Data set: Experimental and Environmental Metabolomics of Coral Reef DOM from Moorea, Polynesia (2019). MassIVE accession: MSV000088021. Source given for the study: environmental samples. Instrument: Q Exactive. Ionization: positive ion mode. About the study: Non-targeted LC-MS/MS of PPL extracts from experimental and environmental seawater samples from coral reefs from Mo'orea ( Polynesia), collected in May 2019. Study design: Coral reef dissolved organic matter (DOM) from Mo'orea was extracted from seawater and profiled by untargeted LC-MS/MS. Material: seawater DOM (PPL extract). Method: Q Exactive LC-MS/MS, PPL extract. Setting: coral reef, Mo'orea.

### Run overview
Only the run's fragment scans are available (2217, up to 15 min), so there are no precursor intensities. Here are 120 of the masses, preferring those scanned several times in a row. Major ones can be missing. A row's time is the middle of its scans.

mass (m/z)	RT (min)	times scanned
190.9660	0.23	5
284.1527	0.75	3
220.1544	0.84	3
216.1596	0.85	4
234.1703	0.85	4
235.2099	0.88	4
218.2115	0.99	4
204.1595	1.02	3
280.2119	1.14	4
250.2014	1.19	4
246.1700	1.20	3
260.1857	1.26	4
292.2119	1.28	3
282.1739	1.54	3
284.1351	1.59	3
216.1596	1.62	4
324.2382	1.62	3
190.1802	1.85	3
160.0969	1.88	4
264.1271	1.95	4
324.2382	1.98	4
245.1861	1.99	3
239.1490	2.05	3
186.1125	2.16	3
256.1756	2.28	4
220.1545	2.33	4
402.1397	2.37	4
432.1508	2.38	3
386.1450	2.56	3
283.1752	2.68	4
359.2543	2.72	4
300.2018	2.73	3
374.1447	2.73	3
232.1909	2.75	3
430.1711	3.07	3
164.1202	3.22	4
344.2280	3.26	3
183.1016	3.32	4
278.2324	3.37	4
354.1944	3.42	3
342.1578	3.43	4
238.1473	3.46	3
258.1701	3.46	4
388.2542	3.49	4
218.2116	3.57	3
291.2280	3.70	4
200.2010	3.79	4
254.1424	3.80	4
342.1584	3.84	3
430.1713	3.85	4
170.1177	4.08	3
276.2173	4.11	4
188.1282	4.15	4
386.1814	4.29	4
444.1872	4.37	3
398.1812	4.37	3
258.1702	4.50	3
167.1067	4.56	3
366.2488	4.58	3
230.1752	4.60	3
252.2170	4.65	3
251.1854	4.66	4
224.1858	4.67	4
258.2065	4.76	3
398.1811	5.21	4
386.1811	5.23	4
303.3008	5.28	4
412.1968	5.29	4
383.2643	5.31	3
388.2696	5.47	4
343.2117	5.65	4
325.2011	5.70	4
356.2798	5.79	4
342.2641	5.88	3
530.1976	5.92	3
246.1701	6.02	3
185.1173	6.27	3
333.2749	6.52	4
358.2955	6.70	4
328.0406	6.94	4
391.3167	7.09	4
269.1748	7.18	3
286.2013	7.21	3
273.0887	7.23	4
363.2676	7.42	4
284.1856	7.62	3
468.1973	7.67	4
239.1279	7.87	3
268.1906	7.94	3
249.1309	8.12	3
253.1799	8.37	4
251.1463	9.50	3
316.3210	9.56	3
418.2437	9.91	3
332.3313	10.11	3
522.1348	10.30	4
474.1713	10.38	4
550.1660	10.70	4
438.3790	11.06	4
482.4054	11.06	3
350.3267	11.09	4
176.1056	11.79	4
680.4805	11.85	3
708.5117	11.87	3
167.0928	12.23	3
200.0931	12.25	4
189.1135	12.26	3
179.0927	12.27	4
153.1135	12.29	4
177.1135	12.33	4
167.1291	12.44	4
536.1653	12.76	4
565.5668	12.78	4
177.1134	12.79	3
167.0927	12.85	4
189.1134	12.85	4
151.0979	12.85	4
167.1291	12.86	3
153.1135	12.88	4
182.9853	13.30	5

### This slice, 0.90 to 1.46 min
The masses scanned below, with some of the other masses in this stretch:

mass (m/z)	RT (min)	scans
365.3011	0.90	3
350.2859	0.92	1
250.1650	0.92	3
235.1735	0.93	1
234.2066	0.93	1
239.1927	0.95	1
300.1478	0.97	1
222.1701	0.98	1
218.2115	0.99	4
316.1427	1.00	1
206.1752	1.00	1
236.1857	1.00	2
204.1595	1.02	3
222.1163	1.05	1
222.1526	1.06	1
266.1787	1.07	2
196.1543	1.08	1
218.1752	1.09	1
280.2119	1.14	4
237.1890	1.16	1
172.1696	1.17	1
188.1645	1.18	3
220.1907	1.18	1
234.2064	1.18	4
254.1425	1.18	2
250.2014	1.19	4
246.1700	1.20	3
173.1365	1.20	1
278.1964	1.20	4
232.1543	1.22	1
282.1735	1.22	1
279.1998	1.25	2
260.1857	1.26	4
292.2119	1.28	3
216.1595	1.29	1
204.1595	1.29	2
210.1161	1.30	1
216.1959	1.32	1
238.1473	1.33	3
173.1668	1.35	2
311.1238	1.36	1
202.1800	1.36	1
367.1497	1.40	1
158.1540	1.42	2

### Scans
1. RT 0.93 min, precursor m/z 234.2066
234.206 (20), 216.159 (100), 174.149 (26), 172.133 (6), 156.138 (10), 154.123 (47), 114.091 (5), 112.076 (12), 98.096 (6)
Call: The ion is C12H28NO3+. A better scan would help confirm this.

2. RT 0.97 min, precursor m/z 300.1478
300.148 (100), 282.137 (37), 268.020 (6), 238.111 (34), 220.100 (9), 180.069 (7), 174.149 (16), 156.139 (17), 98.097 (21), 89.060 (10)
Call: Ion formula probably C11H26NO6S+.
Fragment ions:
89.060 = C4H9O2+
98.097 = C6H12N+
156.139 = C9H18NO+
174.149 = C9H20NO2+
180.069 = C6H14NO3S+
220.100 = C9H18NO3S+
238.111 = C9H20NO4S+ (C2H6O2 lost)
282.137 = C11H24NO5S+ (H2O lost)
300.148 = precursor

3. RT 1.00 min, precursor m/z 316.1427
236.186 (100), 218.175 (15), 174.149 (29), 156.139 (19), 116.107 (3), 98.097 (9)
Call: Ion formula probably C11H26NO7S+.
Fragment ions:
98.097 = C6H12N+
156.139 = C9H18NO+
174.149 = C9H20NO2+
218.175 = C11H24NO3+ (H2O4S lost)
236.186 = C11H26NO4+ (SO3 lost)
Ranked candidates for C11H25NO7S [M+H]+:
CC(O)CN(CC(C)O)CC(C)OCCOS(=O)(=O)O (in silico) 0.12
not listed 0.88

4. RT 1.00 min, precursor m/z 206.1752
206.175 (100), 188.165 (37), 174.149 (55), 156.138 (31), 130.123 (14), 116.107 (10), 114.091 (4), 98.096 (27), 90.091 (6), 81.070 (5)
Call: The ion is C10H24NO3+.
Fragment ions:
81.070 = C6H9+
90.091 = C4H12NO+
98.096 = C6H12N+
116.107 = C6H14NO+ (C4H10O2 lost)
130.123 = C7H16NO+ (C3H8O2 lost)
156.138 = C9H18NO+
174.149 = C9H20NO2+ (CH4O lost)
188.165 = C10H22NO2+ (H2O lost)
206.175 = precursor

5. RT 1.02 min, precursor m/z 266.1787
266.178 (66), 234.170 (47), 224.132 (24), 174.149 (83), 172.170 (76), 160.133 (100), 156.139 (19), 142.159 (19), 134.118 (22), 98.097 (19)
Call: Mass differences fit C3H6 to 224.132. Fragments with one fitting formula: 174.149 C9H20NO2+, 172.170 C10H22NO+, 160.133 C8H18NO2+, 142.159 C9H20N+, 134.118 C6H16NO2+. Ranked ion formulas (unconfirmed): C12H28NO3S+, score 0.21. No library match.

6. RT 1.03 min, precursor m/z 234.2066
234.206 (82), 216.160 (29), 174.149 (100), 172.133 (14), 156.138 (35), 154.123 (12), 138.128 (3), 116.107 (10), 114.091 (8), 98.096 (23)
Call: The ion is C12H28NO3+. A better scan would help confirm this.
Fragment ions:
98.096 = C6H12N+
114.091 = C6H12NO+
116.107 = C6H14NO+
154.123 = C9H16NO+
156.138 = C9H18NO+
172.133 = C9H18NO2+
174.149 = C9H20NO2+ (C3H8O lost)
234.206 = precursor

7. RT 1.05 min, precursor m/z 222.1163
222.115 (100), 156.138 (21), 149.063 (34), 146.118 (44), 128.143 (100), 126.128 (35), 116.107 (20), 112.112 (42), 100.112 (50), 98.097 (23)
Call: Ranked ion formulas (unconfirmed): C9H20NO3S+, score 0.55. If right, neutral C9H19NO3S, [M+H]+. Assuming C9H20NO3S+: fragment formulas: 156.138 C9H18NO+, 149.063 C6H13O2S+, 146.118 C7H16NO2+, 128.143 C8H18N+, 126.128 C8H16N+, 116.107 C6H14NO+, 112.112 C7H14N+, 100.112 C6H14N+, 98.097 C6H12N+. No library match.

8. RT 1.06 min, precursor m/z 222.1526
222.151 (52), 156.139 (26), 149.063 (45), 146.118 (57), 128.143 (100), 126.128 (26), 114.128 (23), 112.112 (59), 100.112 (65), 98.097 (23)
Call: Ranked ion formulas (unconfirmed): C10H24NO2S+, score 0.66. If right, neutral C10H23NO2S, [M+H]+. Assuming C10H24NO2S+: assigned ions: 156.139 C9H18NO+, 149.063 C6H13O2S+, 146.118 C7H16NO2+, 128.143 C8H18N+, 126.128 C8H16N+, 114.128 C7H16N+, 112.112 C7H14N+, 100.112 C6H14N+, 98.097 C6H12N+. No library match.

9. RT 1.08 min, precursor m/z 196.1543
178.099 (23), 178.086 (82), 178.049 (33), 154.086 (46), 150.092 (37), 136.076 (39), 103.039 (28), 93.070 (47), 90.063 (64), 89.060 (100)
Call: Ion formula probably C8H22NO4+. A better scan would help confirm this.

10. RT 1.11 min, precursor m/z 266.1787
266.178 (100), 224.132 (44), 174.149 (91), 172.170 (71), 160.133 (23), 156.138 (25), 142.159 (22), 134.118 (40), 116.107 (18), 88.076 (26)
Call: Mass differences fit C3H6 to 224.132. Fragments with one fitting formula: 174.149 C9H20NO2+, 172.170 C10H22NO+, 160.133 C8H18NO2+, 142.159 C9H20N+, 134.118 C6H16NO2+, 116.107 C6H14NO+, 88.076 C4H10NO+. Ranked ion formulas (unconfirmed): C12H28NO3S+, score 0.31. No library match.

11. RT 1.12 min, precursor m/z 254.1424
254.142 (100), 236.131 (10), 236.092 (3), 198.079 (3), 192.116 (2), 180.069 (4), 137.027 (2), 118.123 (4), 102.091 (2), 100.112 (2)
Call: Ion C10H24NO4S+, likely [M+H]+ of C10H23NO4S; structure open.
Fragment ions:
100.112 = C6H14N+
102.091 = C5H12NO+
118.123 = C6H16NO+
137.027 = C4H9O3S+
180.069 = C6H14NO3S+ (C4H10O lost)
198.079 = C6H16NO4S+ (C4H8 lost)
236.131 = C10H22NO3S+ (H2O lost)
254.142 = precursor
Ranked candidates for C10H23NO4S [M+H]+:
CCCCN(CCO)CCCCS(=O)(=O)O (in silico) 0.16
not listed 0.84

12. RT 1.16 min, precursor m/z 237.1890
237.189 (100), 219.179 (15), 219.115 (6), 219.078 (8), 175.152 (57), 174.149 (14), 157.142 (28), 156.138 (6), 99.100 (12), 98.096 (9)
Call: The ion is C11H26NO4+. What was isolated is the M+1 isotope of that ion.

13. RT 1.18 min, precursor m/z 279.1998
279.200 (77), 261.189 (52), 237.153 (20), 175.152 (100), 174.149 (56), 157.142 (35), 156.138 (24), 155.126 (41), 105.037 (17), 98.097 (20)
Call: Mass differences fit H2O to 261.189, C3H6 to 237.153. No formula scored well. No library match.

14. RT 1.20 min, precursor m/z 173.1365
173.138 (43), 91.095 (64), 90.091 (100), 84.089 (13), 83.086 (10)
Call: The ion is C9H18NO2+. What was isolated is the M+1 isotope of that ion.

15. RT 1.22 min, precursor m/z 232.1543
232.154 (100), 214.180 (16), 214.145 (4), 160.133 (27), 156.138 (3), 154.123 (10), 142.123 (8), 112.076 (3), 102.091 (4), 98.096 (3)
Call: The ion is C11H22NO4+.
Fragment ions:
98.096 = C6H12N+
102.091 = C5H12NO+
112.076 = C6H10NO+
142.123 = C8H16NO+ (C3H6O3 lost)
154.123 = C9H16NO+ (C2H6O3 lost)
156.138 = C9H18NO+ (C2H4O3 lost)
160.133 = C8H18NO2+ (C3H4O2 lost)
232.154 = precursor

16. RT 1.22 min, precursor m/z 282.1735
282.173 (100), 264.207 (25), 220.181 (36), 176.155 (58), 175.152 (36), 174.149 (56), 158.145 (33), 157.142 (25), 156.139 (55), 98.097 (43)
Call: Fragments with one fitting formula: 174.149 C9H20NO2+, 98.097 C6H12N+. No formula scored well. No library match.

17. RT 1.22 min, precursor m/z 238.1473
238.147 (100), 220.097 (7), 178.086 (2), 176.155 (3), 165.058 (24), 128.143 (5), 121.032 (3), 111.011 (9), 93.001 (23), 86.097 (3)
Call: Likely calcium adduct ion: CaC12H24NO+.

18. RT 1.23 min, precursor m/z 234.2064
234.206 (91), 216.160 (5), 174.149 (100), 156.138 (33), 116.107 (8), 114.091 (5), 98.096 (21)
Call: The ion is C12H28NO3+. Class: Organooxygen compounds.
Fragment ions:
98.096 = C6H12N+
114.091 = C6H12NO+
116.107 = C6H14NO+
156.138 = C9H18NO+
174.149 = C9H20NO2+ (C3H8O lost)
234.206 = precursor

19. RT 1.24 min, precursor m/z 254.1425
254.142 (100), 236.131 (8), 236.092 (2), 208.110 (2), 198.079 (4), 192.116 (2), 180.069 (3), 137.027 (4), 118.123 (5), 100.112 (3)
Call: Ion C10H24NO4S+, likely [M+H]+ of C10H23NO4S; structure open.
Fragment ions:
100.112 = C6H14N+
118.123 = C6H16NO+
137.027 = C4H9O3S+
180.069 = C6H14NO3S+ (C4H10O lost)
198.079 = C6H16NO4S+ (C4H8 lost)
236.131 = C10H22NO3S+ (H2O lost)
254.142 = precursor
Ranked candidates for C10H23NO4S [M+H]+:
CCCCN(CCO)CCCCS(=O)(=O)O (in silico) 0.16
not listed 0.84

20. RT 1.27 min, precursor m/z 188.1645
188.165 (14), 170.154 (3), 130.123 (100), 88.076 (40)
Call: Ion C10H22NO2+, likely [M+H]+ of C10H21NO2; structure open.
Fragment ions:
88.076 = C4H10NO+
130.123 = C7H16NO+ (C3H6O lost)
188.165 = precursor

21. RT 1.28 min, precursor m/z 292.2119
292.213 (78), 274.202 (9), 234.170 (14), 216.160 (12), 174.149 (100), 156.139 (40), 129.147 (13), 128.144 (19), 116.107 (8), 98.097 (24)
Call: The ion is C14H30NO5+.
Fragment ions:
98.097 = C6H12N+
116.107 = C6H14NO+
128.144 = C8H18N+
156.139 = C9H18NO+
174.149 = C9H20NO2+
216.160 = C11H22NO3+ (C3H8O2 lost)
234.170 = C11H24NO4+ (C3H6O lost)
274.202 = C14H28NO4+ (H2O lost)
292.213 = precursor

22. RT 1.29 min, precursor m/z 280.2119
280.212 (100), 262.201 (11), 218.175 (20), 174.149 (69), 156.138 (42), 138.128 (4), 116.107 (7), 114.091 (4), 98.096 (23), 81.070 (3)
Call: Ion C13H30NO5+, likely [M+H]+ of C13H29NO5; structure open.
Fragment ions:
81.070 = C6H9+
98.096 = C6H12N+
114.091 = C6H12NO+
116.107 = C6H14NO+
138.128 = C9H16N+
174.149 = C9H20NO2+
218.175 = C11H24NO3+ (C2H6O2 lost)
262.201 = C13H28NO4+ (H2O lost)
280.212 = precursor

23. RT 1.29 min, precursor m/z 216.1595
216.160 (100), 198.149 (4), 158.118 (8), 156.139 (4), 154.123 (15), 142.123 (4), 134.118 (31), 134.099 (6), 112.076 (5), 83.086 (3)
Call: The ion is C11H22NO3+.
Fragment ions:
83.086 = C6H11+
112.076 = C6H10NO+
134.118 = C6H16NO2+ (C5H6O lost)
142.123 = C8H16NO+ (C3H6O2 lost)
154.123 = C9H16NO+ (C2H6O2 lost)
156.139 = C9H18NO+ (C2H4O2 lost)
158.118 = C8H16NO2+ (C3H6O lost)
198.149 = C11H20NO2+ (H2O lost)
216.160 = precursor

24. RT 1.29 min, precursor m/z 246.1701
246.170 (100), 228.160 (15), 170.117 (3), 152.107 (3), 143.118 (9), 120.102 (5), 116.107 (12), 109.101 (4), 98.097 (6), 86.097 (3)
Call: The ion is C12H24NO4+.
Fragment ions:
86.097 = C5H12N+
98.097 = C6H12N+
109.101 = C8H13+
116.107 = C6H14NO+
120.102 = C5H14NO2+
152.107 = C9H14NO+
170.117 = C9H16NO2+ (C3H8O2 lost)
228.160 = C12H22NO3+ (H2O lost)
246.170 = precursor

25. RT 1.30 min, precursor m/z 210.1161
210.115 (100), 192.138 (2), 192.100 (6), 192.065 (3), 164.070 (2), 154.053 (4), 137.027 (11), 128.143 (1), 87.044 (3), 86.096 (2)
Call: Mass differences fit C4H8 to 154.053. Fragments with one fitting formula: 128.143 C8H18N+, 86.096 C5H12N+. No formula scored well. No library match.

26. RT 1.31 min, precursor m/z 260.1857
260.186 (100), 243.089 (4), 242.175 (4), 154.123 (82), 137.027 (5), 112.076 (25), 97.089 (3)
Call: The ion is C13H26NO4+.
Fragment ions:
112.076 = C6H10NO+
154.123 = C9H16NO+
242.175 = C13H24NO3+ (H2O lost)
260.186 = precursor

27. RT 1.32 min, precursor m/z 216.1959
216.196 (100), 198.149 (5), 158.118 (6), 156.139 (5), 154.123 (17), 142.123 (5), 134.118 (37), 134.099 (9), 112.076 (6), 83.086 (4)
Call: Ion C12H26NO2+, likely [M+H]+ of C12H25NO2; structure open.
Fragment ions:
83.086 = C6H11+
112.076 = C6H10NO+
134.118 = C6H16NO2+ (C6H10 lost)
142.123 = C8H16NO+ (C4H10O lost)
154.123 = C9H16NO+
156.139 = C9H18NO+ (C3H8O lost)
158.118 = C8H16NO2+ (C4H10 lost)
216.196 = precursor

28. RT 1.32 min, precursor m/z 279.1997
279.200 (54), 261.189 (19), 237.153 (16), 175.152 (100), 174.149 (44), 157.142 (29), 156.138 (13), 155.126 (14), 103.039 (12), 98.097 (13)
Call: Ion formula probably C13H28NO5+. What was isolated is the M+1 isotope of that ion.

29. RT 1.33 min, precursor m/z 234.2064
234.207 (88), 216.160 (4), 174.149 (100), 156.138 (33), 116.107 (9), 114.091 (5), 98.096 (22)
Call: The ion is C12H28NO3+.
Fragment ions:
98.096 = C6H12N+
114.091 = C6H12NO+
116.107 = C6H14NO+
156.138 = C9H18NO+
174.149 = C9H20NO2+ (C3H8O lost)
234.207 = precursor

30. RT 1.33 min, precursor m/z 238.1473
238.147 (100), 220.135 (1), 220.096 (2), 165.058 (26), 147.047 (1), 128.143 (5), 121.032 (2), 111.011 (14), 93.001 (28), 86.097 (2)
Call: Likely calcium adduct ion: CaC12H24NO+.

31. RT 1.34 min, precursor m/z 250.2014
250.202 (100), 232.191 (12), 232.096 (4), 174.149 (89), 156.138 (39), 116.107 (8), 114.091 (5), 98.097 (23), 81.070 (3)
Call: The ion is C12H28NO4+.
Fragment ions:
98.097 = C6H12N+
114.091 = C6H12NO+
116.107 = C6H14NO+
156.138 = C9H18NO+
174.149 = C9H20NO2+ (C3H8O2 lost)
232.191 = C12H26NO3+ (H2O lost)
250.202 = precursor

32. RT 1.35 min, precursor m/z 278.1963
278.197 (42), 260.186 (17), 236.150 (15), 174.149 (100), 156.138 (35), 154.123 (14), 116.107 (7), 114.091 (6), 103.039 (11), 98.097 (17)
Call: Ion C13H28NO5+, likely [M+H]+ of C13H27NO5; structure open. Class: Carboxylic acids and derivatives.
Fragment ions:
98.097 = C6H12N+
103.039 = C4H7O3+
114.091 = C6H12NO+
116.107 = C6H14NO+
156.138 = C9H18NO+
174.149 = C9H20NO2+
236.150 = C10H22NO5+ (C3H6 lost)
260.186 = C13H26NO4+ (H2O lost)
278.197 = precursor

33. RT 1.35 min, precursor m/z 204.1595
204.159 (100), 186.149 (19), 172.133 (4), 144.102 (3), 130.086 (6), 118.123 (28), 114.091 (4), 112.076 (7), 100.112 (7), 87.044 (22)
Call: The ion is C10H22NO3+.
Fragment ions:
87.044 = C4H7O2+
100.112 = C6H14N+
112.076 = C6H10NO+
114.091 = C6H12NO+ (C4H10O2 lost)
118.123 = C6H16NO+ (C4H6O2 lost)
130.086 = C6H12NO2+ (C4H10O lost)
144.102 = C7H14NO2+ (C3H8O lost)
172.133 = C9H18NO2+ (CH4O lost)
186.149 = C10H20NO2+ (H2O lost)
204.159 = precursor

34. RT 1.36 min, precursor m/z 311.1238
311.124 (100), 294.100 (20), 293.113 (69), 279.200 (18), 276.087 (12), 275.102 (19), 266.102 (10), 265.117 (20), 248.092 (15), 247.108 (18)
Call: Ion C14H19N2O6+, likely [M+H]+ of C14H18N2O6; structure open.
Fragment ions:
247.108 = C13H15N2O3+ (CH2O2 + H2O lost)
248.092 = C13H14NO4+ (CH5NO2 lost)
265.117 = C13H17N2O4+ (CH2O2 lost)
266.102 = C13H16NO5+ (CH3NO lost)
275.102 = C14H15N2O4+ (2 H2O lost)
276.087 = C14H14NO5+ (H2O + NH3 lost)
293.113 = C14H17N2O5+ (H2O lost)
311.124 = precursor

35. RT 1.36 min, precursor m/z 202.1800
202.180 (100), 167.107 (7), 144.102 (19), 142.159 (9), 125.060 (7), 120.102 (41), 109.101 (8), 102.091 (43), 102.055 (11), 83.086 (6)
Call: The ion is C11H24NO2+.
Fragment ions:
83.086 = C6H11+
102.055 = C4H8NO2+
102.091 = C5H12NO+
109.101 = C8H13+
120.102 = C5H14NO2+ (C6H10 lost)
142.159 = C9H20N+ (C2H4O2 lost)
144.102 = C7H14NO2+ (C4H10 lost)
202.180 = precursor

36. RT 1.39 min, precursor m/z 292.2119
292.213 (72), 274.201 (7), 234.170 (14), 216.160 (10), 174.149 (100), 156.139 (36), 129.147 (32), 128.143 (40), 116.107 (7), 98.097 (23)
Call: The ion is C14H30NO5+.
Fragment ions:
98.097 = C6H12N+
116.107 = C6H14NO+
128.143 = C8H18N+
156.139 = C9H18NO+
174.149 = C9H20NO2+
216.160 = C11H22NO3+ (C3H8O2 lost)
234.170 = C11H24NO4+ (C3H6O lost)
274.201 = C14H28NO4+ (H2O lost)
292.213 = precursor

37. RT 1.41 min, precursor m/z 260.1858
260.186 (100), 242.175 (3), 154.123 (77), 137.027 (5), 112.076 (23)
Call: The ion is C13H26NO4+.
Fragment ions:
112.076 = C6H10NO+
154.123 = C9H16NO+
242.175 = C13H24NO3+ (H2O lost)
260.186 = precursor

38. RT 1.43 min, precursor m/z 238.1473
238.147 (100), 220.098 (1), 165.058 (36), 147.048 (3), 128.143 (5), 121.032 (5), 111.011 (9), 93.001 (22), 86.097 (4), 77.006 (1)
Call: Likely calcium adduct ion: CaC12H24NO+.

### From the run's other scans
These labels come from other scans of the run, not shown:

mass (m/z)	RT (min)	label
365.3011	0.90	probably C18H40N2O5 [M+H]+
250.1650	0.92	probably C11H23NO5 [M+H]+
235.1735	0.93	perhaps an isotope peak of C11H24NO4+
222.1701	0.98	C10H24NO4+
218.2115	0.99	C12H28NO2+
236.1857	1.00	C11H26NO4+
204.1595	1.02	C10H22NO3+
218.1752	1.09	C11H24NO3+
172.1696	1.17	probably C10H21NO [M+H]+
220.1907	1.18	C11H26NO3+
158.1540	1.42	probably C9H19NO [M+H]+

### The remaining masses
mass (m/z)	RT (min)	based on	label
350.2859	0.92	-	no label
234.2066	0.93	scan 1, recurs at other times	probably C12H28NO3+ (perhaps background, or a peak's tail)
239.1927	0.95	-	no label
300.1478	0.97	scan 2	tentatively C11H26NO6S+
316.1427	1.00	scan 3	tentatively C11H26NO7S+
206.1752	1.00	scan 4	C10H24NO3+
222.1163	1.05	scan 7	no label
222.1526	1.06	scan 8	no label
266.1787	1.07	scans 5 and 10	no label
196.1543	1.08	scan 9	tentatively C8H22NO4+
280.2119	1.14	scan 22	probably C13H29NO5 [M+H]+
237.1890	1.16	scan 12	perhaps an isotope peak of C11H26NO4+
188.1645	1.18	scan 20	probably C10H21NO2 [M+H]+
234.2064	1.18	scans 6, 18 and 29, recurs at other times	probably C12H28NO3+ (perhaps background, or a peak's tail)
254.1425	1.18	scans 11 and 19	probably C10H23NO4S [M+H]+
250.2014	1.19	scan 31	C12H28NO4+
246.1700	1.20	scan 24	C12H24NO4+
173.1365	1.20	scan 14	perhaps an isotope peak of C9H18NO2+
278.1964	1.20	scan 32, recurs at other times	probably C13H27NO5 [M+H]+ (perhaps background, or a peak's tail)
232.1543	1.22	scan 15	C11H22NO4+
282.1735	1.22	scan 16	no label
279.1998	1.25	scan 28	perhaps an isotope peak of C13H28NO5+
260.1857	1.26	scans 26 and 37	C13H26NO4+
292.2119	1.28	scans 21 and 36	C14H30NO5+
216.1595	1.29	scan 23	C11H22NO3+
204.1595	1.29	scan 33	C10H22NO3+
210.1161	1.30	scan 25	no label
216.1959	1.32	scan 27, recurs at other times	probably C12H25NO2 [M+H]+ (perhaps background, or a peak's tail)
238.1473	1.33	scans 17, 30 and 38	probably a calcium adduct ion
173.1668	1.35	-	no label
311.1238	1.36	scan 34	probably C14H18N2O6 [M+H]+
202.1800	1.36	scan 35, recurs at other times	C11H24NO2+ (perhaps background, or a peak's tail)
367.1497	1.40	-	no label